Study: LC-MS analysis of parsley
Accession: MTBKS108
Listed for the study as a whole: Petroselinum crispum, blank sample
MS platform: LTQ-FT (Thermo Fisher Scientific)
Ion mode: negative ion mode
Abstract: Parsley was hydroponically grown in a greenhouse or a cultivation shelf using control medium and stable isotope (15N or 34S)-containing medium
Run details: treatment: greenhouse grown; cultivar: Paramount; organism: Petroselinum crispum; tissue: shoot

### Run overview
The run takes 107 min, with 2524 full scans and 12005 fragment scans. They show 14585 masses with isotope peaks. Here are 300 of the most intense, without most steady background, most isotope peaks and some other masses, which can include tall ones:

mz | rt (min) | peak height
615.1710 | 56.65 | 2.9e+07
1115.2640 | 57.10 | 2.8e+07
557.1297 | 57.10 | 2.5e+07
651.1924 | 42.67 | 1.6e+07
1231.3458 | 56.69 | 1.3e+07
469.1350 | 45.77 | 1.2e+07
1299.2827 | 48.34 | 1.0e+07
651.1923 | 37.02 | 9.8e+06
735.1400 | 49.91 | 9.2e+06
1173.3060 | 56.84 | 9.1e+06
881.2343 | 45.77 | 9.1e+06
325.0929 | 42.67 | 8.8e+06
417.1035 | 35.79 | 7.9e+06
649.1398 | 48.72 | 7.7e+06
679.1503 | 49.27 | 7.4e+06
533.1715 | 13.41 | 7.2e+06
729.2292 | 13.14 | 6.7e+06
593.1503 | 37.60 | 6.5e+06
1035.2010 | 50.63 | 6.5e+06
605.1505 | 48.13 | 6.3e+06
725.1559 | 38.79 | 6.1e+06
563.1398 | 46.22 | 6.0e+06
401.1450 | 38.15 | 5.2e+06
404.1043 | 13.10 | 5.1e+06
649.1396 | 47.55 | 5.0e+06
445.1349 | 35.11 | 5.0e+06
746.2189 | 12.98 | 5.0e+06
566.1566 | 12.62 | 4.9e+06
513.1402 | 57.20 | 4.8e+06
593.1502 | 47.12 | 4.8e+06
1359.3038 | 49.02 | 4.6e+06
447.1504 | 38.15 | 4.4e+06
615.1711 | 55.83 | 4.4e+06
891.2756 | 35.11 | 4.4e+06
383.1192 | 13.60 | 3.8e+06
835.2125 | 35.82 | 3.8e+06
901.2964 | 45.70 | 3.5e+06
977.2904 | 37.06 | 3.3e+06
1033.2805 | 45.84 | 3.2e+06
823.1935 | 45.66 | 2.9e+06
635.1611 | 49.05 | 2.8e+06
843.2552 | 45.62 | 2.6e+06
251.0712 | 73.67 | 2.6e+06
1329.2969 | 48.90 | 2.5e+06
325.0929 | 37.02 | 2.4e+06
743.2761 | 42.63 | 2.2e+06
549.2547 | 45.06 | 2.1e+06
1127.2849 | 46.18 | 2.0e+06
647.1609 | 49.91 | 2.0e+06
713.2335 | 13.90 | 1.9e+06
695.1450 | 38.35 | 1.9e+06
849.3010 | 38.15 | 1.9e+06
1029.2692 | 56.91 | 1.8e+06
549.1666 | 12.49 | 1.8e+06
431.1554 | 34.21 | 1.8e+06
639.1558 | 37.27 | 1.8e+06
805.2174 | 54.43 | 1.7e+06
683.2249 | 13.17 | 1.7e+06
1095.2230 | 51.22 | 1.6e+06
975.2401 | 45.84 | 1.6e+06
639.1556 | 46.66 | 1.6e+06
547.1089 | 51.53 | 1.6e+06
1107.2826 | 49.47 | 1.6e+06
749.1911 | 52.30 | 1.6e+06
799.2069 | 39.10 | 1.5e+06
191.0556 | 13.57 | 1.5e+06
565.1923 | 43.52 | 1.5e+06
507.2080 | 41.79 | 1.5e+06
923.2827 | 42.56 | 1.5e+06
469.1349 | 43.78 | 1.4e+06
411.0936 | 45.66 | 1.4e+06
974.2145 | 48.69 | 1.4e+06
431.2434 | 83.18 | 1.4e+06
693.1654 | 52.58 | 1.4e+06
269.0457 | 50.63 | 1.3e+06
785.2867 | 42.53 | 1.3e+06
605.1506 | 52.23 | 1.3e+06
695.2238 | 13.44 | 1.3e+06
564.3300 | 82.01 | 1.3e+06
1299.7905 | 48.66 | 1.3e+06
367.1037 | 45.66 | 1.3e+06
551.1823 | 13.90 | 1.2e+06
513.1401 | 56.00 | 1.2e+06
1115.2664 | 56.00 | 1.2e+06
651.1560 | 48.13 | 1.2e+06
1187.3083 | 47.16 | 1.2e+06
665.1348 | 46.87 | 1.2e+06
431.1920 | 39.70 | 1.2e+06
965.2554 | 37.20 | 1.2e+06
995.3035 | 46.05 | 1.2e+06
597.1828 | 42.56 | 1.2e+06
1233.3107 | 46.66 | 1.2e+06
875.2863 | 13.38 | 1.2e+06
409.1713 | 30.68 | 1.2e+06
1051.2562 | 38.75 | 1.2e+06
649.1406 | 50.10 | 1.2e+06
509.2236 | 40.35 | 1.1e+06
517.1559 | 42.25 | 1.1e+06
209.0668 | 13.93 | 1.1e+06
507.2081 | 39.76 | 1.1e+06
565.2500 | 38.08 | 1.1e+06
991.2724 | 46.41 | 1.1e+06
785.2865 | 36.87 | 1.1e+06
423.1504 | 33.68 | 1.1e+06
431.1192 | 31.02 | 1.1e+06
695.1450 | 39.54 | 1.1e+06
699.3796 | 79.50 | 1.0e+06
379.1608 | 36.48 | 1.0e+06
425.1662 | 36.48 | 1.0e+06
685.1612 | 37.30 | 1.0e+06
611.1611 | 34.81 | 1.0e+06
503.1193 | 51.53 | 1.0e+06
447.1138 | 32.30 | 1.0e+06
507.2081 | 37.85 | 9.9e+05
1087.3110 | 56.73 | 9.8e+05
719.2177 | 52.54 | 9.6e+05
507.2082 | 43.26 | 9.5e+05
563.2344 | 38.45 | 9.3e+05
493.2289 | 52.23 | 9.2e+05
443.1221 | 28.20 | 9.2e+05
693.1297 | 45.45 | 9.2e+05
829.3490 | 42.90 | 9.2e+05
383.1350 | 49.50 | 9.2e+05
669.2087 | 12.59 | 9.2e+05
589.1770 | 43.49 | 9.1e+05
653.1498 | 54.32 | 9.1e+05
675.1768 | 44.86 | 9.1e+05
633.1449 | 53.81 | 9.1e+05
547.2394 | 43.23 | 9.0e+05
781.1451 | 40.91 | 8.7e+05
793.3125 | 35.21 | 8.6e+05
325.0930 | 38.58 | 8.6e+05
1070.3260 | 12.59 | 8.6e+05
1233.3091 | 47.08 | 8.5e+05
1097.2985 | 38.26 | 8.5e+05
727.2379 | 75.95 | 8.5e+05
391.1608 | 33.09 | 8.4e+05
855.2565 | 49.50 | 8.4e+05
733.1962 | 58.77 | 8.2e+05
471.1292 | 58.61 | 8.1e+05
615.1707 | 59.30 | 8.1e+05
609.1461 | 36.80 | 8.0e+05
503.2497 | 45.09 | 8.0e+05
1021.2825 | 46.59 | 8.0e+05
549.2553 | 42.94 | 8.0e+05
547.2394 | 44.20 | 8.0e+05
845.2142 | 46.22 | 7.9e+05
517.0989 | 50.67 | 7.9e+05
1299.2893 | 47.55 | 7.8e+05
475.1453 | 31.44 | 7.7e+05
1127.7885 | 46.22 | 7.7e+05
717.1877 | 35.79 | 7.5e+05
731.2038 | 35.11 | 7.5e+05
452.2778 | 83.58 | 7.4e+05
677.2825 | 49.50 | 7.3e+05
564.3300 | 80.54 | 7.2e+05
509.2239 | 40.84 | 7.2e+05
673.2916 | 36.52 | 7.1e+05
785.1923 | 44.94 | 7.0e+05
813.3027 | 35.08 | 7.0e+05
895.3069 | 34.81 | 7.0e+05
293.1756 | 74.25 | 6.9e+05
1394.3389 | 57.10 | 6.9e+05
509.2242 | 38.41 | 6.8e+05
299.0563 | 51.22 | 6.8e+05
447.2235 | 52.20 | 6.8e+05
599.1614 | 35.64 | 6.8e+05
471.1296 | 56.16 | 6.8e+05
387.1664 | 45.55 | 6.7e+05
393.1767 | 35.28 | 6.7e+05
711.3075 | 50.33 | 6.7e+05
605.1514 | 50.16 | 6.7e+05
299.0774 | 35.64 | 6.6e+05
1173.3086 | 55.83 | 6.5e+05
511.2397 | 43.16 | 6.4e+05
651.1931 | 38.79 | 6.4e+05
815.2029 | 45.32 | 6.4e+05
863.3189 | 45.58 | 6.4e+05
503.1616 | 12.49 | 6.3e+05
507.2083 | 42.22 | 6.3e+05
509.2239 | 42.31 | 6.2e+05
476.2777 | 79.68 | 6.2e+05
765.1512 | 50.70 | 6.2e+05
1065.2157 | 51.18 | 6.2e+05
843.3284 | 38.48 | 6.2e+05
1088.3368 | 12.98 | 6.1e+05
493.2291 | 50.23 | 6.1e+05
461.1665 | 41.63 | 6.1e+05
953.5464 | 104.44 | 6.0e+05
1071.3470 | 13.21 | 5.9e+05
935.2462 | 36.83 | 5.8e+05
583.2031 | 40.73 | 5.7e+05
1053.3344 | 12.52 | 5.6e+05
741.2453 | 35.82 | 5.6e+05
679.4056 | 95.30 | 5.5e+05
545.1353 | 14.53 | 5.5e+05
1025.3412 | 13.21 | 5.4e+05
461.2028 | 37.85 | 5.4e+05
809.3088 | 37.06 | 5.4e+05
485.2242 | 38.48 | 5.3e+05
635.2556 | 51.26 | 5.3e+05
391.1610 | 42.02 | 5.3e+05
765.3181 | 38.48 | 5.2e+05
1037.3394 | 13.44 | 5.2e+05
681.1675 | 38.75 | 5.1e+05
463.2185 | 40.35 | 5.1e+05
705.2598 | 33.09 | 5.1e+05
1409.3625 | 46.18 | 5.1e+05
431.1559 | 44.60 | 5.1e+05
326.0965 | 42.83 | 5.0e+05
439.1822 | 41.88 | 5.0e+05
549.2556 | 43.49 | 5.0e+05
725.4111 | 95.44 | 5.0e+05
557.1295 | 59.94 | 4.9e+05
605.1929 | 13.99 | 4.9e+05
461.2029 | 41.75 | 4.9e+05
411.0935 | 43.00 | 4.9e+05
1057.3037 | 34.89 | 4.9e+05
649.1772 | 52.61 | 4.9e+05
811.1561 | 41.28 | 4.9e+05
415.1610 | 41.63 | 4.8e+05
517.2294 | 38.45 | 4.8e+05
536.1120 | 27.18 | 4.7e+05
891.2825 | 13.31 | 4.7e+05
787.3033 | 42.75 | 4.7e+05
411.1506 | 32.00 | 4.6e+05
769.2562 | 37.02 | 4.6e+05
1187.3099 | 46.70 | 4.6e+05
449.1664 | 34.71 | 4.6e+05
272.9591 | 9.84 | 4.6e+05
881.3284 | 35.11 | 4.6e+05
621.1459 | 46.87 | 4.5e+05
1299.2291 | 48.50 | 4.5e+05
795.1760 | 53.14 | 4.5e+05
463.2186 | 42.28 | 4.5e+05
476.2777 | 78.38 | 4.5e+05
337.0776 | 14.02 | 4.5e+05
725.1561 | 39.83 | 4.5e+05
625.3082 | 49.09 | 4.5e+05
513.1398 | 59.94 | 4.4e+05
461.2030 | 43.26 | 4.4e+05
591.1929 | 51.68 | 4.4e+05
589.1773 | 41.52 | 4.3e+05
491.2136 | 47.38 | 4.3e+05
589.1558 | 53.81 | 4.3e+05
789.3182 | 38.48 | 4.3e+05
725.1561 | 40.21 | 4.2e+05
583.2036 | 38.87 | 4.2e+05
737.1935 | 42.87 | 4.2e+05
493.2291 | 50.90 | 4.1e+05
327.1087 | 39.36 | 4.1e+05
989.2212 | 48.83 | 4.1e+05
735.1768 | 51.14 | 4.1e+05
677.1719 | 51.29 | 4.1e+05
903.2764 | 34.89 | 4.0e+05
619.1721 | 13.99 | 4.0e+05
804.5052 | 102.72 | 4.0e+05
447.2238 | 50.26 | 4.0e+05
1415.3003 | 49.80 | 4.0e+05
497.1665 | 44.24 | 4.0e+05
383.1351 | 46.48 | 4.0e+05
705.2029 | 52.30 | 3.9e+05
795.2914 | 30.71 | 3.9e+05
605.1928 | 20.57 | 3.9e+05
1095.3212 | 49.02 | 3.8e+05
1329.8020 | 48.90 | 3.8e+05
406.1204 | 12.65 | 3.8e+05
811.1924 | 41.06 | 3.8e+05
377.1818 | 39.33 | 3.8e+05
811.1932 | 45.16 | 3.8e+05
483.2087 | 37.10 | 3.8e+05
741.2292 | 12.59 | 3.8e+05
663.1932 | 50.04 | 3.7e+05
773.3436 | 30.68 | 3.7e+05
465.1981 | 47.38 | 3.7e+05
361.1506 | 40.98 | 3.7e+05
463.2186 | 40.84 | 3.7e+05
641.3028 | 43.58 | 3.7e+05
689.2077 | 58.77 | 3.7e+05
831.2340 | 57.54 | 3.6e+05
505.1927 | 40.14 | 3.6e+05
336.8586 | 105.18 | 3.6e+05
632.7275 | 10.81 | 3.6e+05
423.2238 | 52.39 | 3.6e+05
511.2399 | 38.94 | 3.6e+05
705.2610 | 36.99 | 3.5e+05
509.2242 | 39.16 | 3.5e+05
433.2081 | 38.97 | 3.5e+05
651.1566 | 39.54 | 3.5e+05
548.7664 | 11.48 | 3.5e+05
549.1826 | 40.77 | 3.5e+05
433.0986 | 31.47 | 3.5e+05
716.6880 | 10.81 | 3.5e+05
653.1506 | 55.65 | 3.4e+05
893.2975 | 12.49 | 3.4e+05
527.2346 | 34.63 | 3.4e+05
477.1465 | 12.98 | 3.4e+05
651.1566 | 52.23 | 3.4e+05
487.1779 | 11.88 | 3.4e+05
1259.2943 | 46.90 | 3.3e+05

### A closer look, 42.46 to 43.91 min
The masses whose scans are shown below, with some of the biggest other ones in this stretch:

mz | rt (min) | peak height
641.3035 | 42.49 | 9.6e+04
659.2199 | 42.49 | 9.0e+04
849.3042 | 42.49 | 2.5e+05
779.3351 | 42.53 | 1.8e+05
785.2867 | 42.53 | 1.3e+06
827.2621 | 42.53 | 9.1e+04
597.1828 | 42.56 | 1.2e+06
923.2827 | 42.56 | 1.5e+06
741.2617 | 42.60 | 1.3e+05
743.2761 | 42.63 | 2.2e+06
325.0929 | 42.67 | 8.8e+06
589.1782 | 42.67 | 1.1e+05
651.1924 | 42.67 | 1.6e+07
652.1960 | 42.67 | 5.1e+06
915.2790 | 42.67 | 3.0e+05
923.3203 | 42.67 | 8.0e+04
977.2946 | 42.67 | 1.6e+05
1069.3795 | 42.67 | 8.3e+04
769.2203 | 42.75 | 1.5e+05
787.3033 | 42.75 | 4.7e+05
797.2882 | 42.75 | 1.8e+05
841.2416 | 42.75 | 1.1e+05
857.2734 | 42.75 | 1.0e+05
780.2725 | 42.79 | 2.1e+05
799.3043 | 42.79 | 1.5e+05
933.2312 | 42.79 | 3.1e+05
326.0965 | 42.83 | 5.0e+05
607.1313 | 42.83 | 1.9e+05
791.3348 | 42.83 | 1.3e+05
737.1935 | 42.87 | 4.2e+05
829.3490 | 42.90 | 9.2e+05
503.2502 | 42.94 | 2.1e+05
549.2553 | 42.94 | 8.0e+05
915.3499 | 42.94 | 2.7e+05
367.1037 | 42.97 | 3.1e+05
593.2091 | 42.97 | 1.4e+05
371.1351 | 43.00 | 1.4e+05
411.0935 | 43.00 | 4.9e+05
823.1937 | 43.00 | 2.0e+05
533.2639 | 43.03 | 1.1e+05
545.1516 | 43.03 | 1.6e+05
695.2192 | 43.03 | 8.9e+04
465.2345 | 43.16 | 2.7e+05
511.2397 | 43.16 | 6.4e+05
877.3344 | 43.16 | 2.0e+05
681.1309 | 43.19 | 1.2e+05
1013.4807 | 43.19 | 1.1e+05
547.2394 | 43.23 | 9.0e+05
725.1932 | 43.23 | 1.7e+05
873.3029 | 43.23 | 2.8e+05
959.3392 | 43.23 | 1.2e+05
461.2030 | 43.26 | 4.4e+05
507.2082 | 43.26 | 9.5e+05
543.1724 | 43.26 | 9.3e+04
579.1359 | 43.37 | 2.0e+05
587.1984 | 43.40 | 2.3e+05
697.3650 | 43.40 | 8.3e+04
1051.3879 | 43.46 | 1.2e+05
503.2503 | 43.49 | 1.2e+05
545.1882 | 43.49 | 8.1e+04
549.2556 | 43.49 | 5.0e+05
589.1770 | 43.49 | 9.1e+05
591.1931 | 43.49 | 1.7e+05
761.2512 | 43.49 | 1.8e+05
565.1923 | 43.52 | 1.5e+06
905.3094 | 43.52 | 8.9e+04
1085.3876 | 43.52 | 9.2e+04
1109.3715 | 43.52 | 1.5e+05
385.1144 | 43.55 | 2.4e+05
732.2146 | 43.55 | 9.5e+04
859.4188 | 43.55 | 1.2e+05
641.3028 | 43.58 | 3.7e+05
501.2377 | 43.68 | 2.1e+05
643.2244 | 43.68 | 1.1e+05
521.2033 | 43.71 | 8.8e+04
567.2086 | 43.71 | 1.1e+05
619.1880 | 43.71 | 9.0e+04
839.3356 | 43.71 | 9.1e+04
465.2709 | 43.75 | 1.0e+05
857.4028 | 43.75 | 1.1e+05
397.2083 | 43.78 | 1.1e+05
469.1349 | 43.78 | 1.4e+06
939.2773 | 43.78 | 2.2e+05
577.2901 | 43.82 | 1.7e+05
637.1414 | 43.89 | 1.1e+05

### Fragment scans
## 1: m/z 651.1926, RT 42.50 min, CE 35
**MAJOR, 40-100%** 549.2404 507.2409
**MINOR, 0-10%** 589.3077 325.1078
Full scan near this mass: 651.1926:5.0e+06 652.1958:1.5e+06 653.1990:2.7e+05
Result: Tentative composition C30H35O16-. A better scan would help confirm this. Some main peaks are unassigned, so the spectrum may be mixed.

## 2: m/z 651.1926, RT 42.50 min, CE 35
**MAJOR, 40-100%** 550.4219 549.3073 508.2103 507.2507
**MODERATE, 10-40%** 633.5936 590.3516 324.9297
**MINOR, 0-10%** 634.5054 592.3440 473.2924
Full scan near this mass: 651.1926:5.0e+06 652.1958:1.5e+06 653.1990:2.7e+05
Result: Tentative composition C30H35O16-. A better scan would help confirm this. Some main peaks are unassigned, so the spectrum may be mixed.

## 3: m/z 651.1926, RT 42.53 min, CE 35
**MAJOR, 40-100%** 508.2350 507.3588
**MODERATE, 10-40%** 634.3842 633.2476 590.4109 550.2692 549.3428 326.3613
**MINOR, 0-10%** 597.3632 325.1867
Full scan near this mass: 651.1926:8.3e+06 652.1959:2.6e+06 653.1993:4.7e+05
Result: Tentative composition C30H35O16-. A better scan would help confirm this. Some main peaks are unassigned, so the spectrum may be mixed.

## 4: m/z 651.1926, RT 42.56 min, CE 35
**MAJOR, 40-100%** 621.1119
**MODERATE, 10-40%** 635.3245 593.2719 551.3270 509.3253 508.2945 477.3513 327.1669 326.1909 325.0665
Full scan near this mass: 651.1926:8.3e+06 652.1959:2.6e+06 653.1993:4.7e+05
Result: Tentative composition C30H35O16-. Some main peaks are unassigned, so the spectrum may be mixed.

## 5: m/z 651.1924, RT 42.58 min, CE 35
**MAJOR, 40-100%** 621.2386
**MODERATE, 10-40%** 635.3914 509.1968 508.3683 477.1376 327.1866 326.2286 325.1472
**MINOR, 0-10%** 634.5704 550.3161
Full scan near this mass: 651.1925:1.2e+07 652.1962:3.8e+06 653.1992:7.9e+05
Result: Tentative composition C30H35O16-. A better scan would help confirm this. Some main peaks are unassigned, so the spectrum may be mixed.

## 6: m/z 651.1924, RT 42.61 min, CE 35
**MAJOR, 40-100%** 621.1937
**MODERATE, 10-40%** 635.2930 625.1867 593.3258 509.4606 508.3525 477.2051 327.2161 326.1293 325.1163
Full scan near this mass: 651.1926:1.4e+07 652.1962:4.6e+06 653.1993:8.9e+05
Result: Tentative composition C30H35O16-. A better scan would help confirm this. Some main peaks are unassigned, so the spectrum may be mixed.

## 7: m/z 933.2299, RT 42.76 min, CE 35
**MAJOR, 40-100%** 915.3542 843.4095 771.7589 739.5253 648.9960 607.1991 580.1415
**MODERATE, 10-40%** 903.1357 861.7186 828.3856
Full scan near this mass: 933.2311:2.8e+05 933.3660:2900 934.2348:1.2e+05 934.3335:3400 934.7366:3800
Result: Tentative composition C42H45O24-. Some main peaks are unassigned, so the spectrum may be mixed.

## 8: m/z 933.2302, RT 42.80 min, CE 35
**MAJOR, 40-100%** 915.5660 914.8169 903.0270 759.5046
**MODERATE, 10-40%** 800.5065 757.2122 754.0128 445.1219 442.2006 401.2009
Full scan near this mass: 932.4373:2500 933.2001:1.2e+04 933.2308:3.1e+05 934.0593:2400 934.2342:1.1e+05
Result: Tentative composition C42H45O24-. A better scan would help confirm this. Some main peaks are unassigned, so the spectrum may be mixed.

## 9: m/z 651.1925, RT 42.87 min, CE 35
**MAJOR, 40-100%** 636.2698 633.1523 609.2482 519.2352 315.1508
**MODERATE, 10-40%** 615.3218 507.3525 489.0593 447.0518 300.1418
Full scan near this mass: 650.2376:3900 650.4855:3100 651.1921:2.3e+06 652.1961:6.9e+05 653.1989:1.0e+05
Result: Tentative composition C30H35O16-. A better scan would help confirm this. Some main peaks are unassigned, so the spectrum may be mixed.

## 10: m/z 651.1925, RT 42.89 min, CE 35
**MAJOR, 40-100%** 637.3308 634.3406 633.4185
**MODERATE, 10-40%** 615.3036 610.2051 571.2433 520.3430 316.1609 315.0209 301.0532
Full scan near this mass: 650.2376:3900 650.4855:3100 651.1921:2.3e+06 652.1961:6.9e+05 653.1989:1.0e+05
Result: Tentative composition C30H35O16-. Some main peaks are unassigned, so the spectrum may be mixed.

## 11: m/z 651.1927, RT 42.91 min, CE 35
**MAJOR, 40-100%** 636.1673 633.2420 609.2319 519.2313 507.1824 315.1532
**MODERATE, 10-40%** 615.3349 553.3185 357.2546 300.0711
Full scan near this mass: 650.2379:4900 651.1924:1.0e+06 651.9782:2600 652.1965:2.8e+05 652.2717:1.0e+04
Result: Tentative composition C30H35O16-. A better scan would help confirm this. Some main peaks are unassigned, so the spectrum may be mixed.

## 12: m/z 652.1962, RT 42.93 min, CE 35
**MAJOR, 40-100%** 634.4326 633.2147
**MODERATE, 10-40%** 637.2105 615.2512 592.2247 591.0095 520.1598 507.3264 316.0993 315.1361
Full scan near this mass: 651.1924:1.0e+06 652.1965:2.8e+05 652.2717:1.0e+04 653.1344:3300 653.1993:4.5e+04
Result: Tentative composition C30H35O16-. What was isolated is the M+1 isotope of that ion.

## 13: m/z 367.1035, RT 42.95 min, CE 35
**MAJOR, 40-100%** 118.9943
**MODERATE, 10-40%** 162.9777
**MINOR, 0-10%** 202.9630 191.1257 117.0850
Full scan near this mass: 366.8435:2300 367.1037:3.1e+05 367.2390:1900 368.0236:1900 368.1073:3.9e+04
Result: Ranked ion formulas (unconfirmed): C18H18ClF2N2O2-, score 0.27. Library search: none.

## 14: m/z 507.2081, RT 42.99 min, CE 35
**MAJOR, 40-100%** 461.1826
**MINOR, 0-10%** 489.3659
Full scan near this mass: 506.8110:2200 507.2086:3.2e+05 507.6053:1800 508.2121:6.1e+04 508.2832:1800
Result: The ion is C22H35O13-. A better scan would help confirm this. Some main peaks are unassigned, so the spectrum may be mixed.

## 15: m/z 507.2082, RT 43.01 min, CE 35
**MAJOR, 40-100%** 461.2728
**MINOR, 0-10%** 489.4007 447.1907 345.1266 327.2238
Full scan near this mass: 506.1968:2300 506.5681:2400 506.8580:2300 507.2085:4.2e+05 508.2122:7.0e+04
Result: The ion is C22H35O13-. A better scan would help confirm this. Some main peaks are unassigned, so the spectrum may be mixed.

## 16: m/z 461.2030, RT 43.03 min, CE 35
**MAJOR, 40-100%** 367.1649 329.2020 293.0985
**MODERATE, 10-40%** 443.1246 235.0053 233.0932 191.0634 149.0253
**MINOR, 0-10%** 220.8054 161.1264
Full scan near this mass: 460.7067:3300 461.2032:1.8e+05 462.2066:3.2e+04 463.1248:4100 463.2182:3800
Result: Tentative composition C21H33O11-. This ion alone may not settle the call. Some main peaks are unassigned, so the spectrum may be mixed.

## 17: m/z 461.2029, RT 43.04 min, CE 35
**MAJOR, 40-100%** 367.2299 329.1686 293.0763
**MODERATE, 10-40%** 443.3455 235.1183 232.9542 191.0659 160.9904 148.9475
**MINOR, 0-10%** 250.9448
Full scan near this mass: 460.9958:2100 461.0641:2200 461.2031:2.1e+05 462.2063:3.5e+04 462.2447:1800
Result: Tentative composition C21H33O11-. This ion alone may not settle the call. Some main peaks are unassigned, so the spectrum may be mixed.

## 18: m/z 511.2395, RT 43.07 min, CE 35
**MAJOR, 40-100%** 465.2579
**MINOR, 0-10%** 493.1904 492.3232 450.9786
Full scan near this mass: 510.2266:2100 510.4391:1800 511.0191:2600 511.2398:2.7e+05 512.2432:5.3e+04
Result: The ion is C22H39O13-. A better scan would help confirm this. Some main peaks are unassigned, so the spectrum may be mixed.

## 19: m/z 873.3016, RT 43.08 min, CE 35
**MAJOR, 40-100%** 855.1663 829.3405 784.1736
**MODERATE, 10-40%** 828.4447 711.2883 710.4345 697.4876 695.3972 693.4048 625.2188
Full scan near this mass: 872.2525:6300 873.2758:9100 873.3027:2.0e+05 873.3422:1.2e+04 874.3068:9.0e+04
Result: Tentative composition C39H53O22-. A better scan would help confirm this. Some main peaks are unassigned, so the spectrum may be mixed.

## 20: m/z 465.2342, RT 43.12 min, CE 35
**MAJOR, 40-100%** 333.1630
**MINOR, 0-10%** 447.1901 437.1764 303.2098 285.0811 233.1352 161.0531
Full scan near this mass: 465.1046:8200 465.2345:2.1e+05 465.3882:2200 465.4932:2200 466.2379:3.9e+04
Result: Elutes with scan 18, and the two masses fit one molecule, C21H38O11, as [M+HCOO]- there and [M-H]- here. The ion is then C21H37O11-.

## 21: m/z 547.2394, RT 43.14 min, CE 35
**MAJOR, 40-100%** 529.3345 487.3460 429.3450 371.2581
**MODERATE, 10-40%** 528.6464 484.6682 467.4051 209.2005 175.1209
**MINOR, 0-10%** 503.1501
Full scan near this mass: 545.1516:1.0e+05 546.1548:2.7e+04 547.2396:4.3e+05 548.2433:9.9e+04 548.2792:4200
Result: Comes out with scan 18, and together they fit one molecule, C21H38O11, as [M+HCOO]- there and [M-H+CH3COONa]- here. Without that clue: Tentative composition C25H39O13-. Some main peaks are unassigned, so the spectrum may be mixed.

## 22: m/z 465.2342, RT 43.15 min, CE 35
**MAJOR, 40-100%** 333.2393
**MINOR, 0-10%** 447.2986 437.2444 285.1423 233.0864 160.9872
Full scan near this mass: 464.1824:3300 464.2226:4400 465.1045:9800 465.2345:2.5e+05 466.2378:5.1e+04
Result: Comes out with scan 18, and together they fit one molecule, C21H38O11, as [M+HCOO]- there and [M-H]- here. So this ion is probably C21H37O11-.

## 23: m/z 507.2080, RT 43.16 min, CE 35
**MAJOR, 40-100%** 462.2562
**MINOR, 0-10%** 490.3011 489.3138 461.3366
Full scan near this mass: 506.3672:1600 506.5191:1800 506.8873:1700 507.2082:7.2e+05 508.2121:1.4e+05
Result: The ion is C22H35O13-. A better scan would help confirm this. Some main peaks are unassigned, so the spectrum may be mixed.

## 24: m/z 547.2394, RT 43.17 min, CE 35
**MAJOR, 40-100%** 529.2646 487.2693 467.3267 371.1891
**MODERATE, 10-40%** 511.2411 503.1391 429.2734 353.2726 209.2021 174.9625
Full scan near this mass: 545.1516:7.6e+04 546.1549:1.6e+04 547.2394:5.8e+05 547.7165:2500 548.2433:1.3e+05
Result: Elutes with scan 18, and together they fit one molecule, C21H38O11, as [M+HCOO]- there and [M-H+CH3COONa]- here. Going by this scan only: Tentative composition C25H39O13-. A better scan would help confirm this. Some main peaks are unassigned, so the spectrum may be mixed.

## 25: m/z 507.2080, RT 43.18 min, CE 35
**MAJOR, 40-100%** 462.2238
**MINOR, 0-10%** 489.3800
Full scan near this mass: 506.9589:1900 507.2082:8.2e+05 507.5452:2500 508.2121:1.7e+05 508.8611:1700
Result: Tentative composition C22H35O13-. A better scan would help confirm this. Some main peaks are unassigned, so the spectrum may be mixed.

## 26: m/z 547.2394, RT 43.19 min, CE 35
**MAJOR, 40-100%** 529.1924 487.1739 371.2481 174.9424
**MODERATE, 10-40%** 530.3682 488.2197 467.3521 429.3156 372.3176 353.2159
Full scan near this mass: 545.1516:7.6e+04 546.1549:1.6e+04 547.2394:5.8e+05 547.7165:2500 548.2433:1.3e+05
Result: Elutes with scan 18, and together they fit one molecule, C21H38O11, as [M+HCOO]- there and [M-H+CH3COONa]- here. Without that clue: Tentative composition C25H39O13-. A better scan would help confirm this. Some main peaks are unassigned, so the spectrum may be mixed.

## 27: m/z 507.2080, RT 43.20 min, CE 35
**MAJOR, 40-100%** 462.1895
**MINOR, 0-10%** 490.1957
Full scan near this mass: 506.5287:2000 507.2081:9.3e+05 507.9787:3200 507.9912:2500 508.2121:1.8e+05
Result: Tentative composition C22H35O13-. A better scan would help confirm this. Some main peaks are unassigned, so the spectrum may be mixed.

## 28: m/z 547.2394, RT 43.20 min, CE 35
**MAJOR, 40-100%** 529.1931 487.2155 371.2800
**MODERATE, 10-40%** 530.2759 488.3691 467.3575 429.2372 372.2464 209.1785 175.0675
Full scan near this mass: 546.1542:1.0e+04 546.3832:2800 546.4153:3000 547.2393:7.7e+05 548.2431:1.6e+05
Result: Elutes with scan 18, and the two masses fit one molecule, C21H38O11, as [M+HCOO]- there and [M-H+CH3COONa]- here. From this scan alone: Tentative composition C25H39O13-. A better scan would help confirm this. Some main peaks are unassigned, so the spectrum may be mixed.

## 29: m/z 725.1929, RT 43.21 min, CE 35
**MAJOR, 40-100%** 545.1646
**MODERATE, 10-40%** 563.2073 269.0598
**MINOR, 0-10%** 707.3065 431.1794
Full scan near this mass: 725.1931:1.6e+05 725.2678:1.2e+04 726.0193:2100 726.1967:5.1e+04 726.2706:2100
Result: Tentative composition C32H37O19-. A better scan would help confirm this.
Assigned peaks: 545.1646 = C27H29O12-

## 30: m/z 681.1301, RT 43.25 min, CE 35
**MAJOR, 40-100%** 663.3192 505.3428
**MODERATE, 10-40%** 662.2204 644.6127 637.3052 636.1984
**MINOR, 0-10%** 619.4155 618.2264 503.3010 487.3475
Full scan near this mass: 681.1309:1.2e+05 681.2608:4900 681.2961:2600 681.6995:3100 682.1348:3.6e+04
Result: Tentative composition C29H29O19-. Some main peaks are unassigned, so the spectrum may be mixed.

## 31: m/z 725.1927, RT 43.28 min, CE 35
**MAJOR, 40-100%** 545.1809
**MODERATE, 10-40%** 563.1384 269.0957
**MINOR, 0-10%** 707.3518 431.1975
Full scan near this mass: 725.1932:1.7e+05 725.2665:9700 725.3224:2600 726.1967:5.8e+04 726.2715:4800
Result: Tentative composition C32H37O19-.
Assigned peaks: 545.1809 = C31H29O9-; 563.1384 = C26H27O14-

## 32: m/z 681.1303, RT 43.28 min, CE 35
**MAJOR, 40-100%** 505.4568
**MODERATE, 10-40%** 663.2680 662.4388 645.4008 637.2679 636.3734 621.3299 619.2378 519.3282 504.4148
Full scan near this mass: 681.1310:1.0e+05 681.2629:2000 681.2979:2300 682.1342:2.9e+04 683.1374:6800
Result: Tentative composition C29H29O19-. Some main peaks are unassigned, so the spectrum may be mixed.

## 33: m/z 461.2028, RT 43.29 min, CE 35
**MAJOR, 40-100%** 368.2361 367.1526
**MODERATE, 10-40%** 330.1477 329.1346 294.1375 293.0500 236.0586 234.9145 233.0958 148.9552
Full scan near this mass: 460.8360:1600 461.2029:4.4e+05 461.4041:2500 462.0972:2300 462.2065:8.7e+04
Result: Tentative composition C21H33O11-. This ion alone may not settle the call. Some main peaks are unassigned, so the spectrum may be mixed.

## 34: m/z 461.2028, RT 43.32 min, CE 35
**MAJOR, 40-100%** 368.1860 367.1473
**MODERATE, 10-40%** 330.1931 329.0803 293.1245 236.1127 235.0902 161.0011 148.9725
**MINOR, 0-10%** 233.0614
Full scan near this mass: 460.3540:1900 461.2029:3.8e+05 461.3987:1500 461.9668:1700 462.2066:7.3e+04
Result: Tentative composition C21H33O11-. This ion alone may not settle the call. Some main peaks are unassigned, so the spectrum may be mixed.

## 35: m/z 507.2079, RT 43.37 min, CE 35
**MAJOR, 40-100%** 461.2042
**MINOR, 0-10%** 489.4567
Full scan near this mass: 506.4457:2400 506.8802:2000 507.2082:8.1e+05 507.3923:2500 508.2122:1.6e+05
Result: Tentative composition C22H35O13-.
Assigned peaks: 461.2042 = C21H33O11-

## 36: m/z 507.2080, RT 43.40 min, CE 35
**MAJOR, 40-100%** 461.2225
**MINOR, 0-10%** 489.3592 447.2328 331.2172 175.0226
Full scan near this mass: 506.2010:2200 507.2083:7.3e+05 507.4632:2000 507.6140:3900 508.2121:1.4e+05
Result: Tentative composition C22H35O13-. A better scan would help confirm this. Some main peaks are unassigned, so the spectrum may be mixed.

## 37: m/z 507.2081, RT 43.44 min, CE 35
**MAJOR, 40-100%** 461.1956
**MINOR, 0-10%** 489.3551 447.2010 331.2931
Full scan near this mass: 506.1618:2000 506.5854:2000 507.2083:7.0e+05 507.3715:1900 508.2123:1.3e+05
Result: Tentative composition C22H35O13-. A better scan would help confirm this.

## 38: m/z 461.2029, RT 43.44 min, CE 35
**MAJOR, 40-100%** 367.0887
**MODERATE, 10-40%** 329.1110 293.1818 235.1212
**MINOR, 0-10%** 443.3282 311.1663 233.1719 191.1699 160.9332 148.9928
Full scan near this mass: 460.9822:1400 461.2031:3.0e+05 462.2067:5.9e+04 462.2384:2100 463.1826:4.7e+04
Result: Elutes with scan 35, which has this ion among its fragments, so it may be a piece formed before the scan. From this scan alone: Tentative composition C21H33O11-. This ion alone may not settle the call. Some main peaks are unassigned, so the spectrum may be mixed.

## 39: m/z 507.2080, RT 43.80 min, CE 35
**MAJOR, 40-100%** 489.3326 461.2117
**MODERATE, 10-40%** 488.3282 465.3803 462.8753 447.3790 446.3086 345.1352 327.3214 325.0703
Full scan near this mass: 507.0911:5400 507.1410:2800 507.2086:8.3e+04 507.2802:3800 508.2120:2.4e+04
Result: Tentative composition C22H35O13-. A better scan would help confirm this. Some main peaks are unassigned, so the spectrum may be mixed.

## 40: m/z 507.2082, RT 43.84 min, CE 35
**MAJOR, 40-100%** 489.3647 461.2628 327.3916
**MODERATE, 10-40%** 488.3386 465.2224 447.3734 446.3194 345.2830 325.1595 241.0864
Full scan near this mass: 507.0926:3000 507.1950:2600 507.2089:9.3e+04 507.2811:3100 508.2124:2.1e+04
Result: Tentative composition C22H35O13-. A better scan would help confirm this. Some main peaks are unassigned, so the spectrum may be mixed.

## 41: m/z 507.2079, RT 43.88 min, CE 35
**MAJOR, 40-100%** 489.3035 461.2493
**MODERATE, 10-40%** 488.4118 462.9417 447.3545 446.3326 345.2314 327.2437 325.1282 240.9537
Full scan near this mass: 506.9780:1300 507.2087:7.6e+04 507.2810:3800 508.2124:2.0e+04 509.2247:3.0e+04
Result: Tentative composition C22H35O13-. A better scan would help confirm this. Some main peaks are unassigned, so the spectrum may be mixed.

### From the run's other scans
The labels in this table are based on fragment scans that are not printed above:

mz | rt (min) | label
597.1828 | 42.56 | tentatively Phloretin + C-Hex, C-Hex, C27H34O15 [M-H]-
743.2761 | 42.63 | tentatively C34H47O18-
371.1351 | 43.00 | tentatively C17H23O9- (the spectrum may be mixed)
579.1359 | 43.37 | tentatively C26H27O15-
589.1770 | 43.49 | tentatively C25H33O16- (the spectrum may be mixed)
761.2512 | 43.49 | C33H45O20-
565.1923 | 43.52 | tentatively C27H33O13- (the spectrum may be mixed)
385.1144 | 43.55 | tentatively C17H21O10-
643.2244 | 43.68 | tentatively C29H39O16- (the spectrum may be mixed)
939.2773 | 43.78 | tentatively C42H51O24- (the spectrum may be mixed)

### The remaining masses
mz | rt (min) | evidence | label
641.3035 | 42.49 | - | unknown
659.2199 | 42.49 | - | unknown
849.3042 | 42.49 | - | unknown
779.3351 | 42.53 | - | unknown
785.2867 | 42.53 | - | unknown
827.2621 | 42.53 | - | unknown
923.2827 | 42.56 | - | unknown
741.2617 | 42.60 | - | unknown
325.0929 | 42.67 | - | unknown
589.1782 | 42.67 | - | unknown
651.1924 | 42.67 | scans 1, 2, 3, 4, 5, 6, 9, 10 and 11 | tentatively C30H35O16- (the spectrum may be mixed)
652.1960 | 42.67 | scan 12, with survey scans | probably an isotope peak of 651.1924
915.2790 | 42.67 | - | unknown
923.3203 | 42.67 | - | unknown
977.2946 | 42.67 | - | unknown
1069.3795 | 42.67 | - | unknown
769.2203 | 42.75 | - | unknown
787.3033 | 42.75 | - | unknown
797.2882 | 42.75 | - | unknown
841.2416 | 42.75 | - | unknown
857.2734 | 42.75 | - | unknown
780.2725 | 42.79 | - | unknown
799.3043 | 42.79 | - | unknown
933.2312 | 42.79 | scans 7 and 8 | tentatively C42H45O24- (the spectrum may be mixed)
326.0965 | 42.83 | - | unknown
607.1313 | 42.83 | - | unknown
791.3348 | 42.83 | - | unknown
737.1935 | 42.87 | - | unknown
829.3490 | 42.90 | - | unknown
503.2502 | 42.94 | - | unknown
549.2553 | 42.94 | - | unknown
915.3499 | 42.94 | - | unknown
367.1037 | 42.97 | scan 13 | unknown
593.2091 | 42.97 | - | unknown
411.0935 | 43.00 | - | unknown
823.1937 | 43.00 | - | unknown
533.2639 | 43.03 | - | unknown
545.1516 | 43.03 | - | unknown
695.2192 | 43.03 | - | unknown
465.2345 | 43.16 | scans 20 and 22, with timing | probably [M-H]- of the molecule that gives 511.2397 (C21H38O11)
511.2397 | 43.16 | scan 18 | probably C22H39O13- (the spectrum may be mixed), which with 465.2345 fits [M+HCOO]- of C21H38O11
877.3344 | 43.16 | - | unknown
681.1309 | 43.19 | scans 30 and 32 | tentatively C29H29O19- (the spectrum may be mixed)
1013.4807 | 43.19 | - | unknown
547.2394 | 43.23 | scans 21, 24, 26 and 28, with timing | tentatively C25H39O13- (the spectrum may be mixed), though it may just be [M-H+CH3COONa]- of the molecule that gives 511.2397 (C21H38O11)
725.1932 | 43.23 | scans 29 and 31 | tentatively C32H37O19-
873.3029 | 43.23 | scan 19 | tentatively C39H53O22- (the spectrum may be mixed)
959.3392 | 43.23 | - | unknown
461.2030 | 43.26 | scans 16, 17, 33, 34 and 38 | tentatively C21H33O11- (the spectrum may be mixed)
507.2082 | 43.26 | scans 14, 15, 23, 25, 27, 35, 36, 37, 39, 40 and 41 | probably C22H35O13- (the spectrum may be mixed)
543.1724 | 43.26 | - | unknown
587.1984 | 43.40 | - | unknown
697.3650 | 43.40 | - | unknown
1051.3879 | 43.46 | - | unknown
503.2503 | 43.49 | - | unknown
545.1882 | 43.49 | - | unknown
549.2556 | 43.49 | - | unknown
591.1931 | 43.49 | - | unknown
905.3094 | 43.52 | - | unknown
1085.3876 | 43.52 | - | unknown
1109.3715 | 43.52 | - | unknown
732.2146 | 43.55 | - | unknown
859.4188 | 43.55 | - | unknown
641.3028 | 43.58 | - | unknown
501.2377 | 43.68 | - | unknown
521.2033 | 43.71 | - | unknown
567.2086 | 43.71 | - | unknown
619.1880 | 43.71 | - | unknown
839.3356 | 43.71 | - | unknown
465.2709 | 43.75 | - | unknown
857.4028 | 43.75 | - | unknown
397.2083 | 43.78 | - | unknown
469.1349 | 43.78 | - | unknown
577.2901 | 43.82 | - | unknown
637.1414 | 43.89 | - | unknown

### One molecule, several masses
- At 43.16 min, 2 masses probably come from one molecule, C21H38O11: 511.2397 [M+HCOO]- and 465.2345 [M-H]-.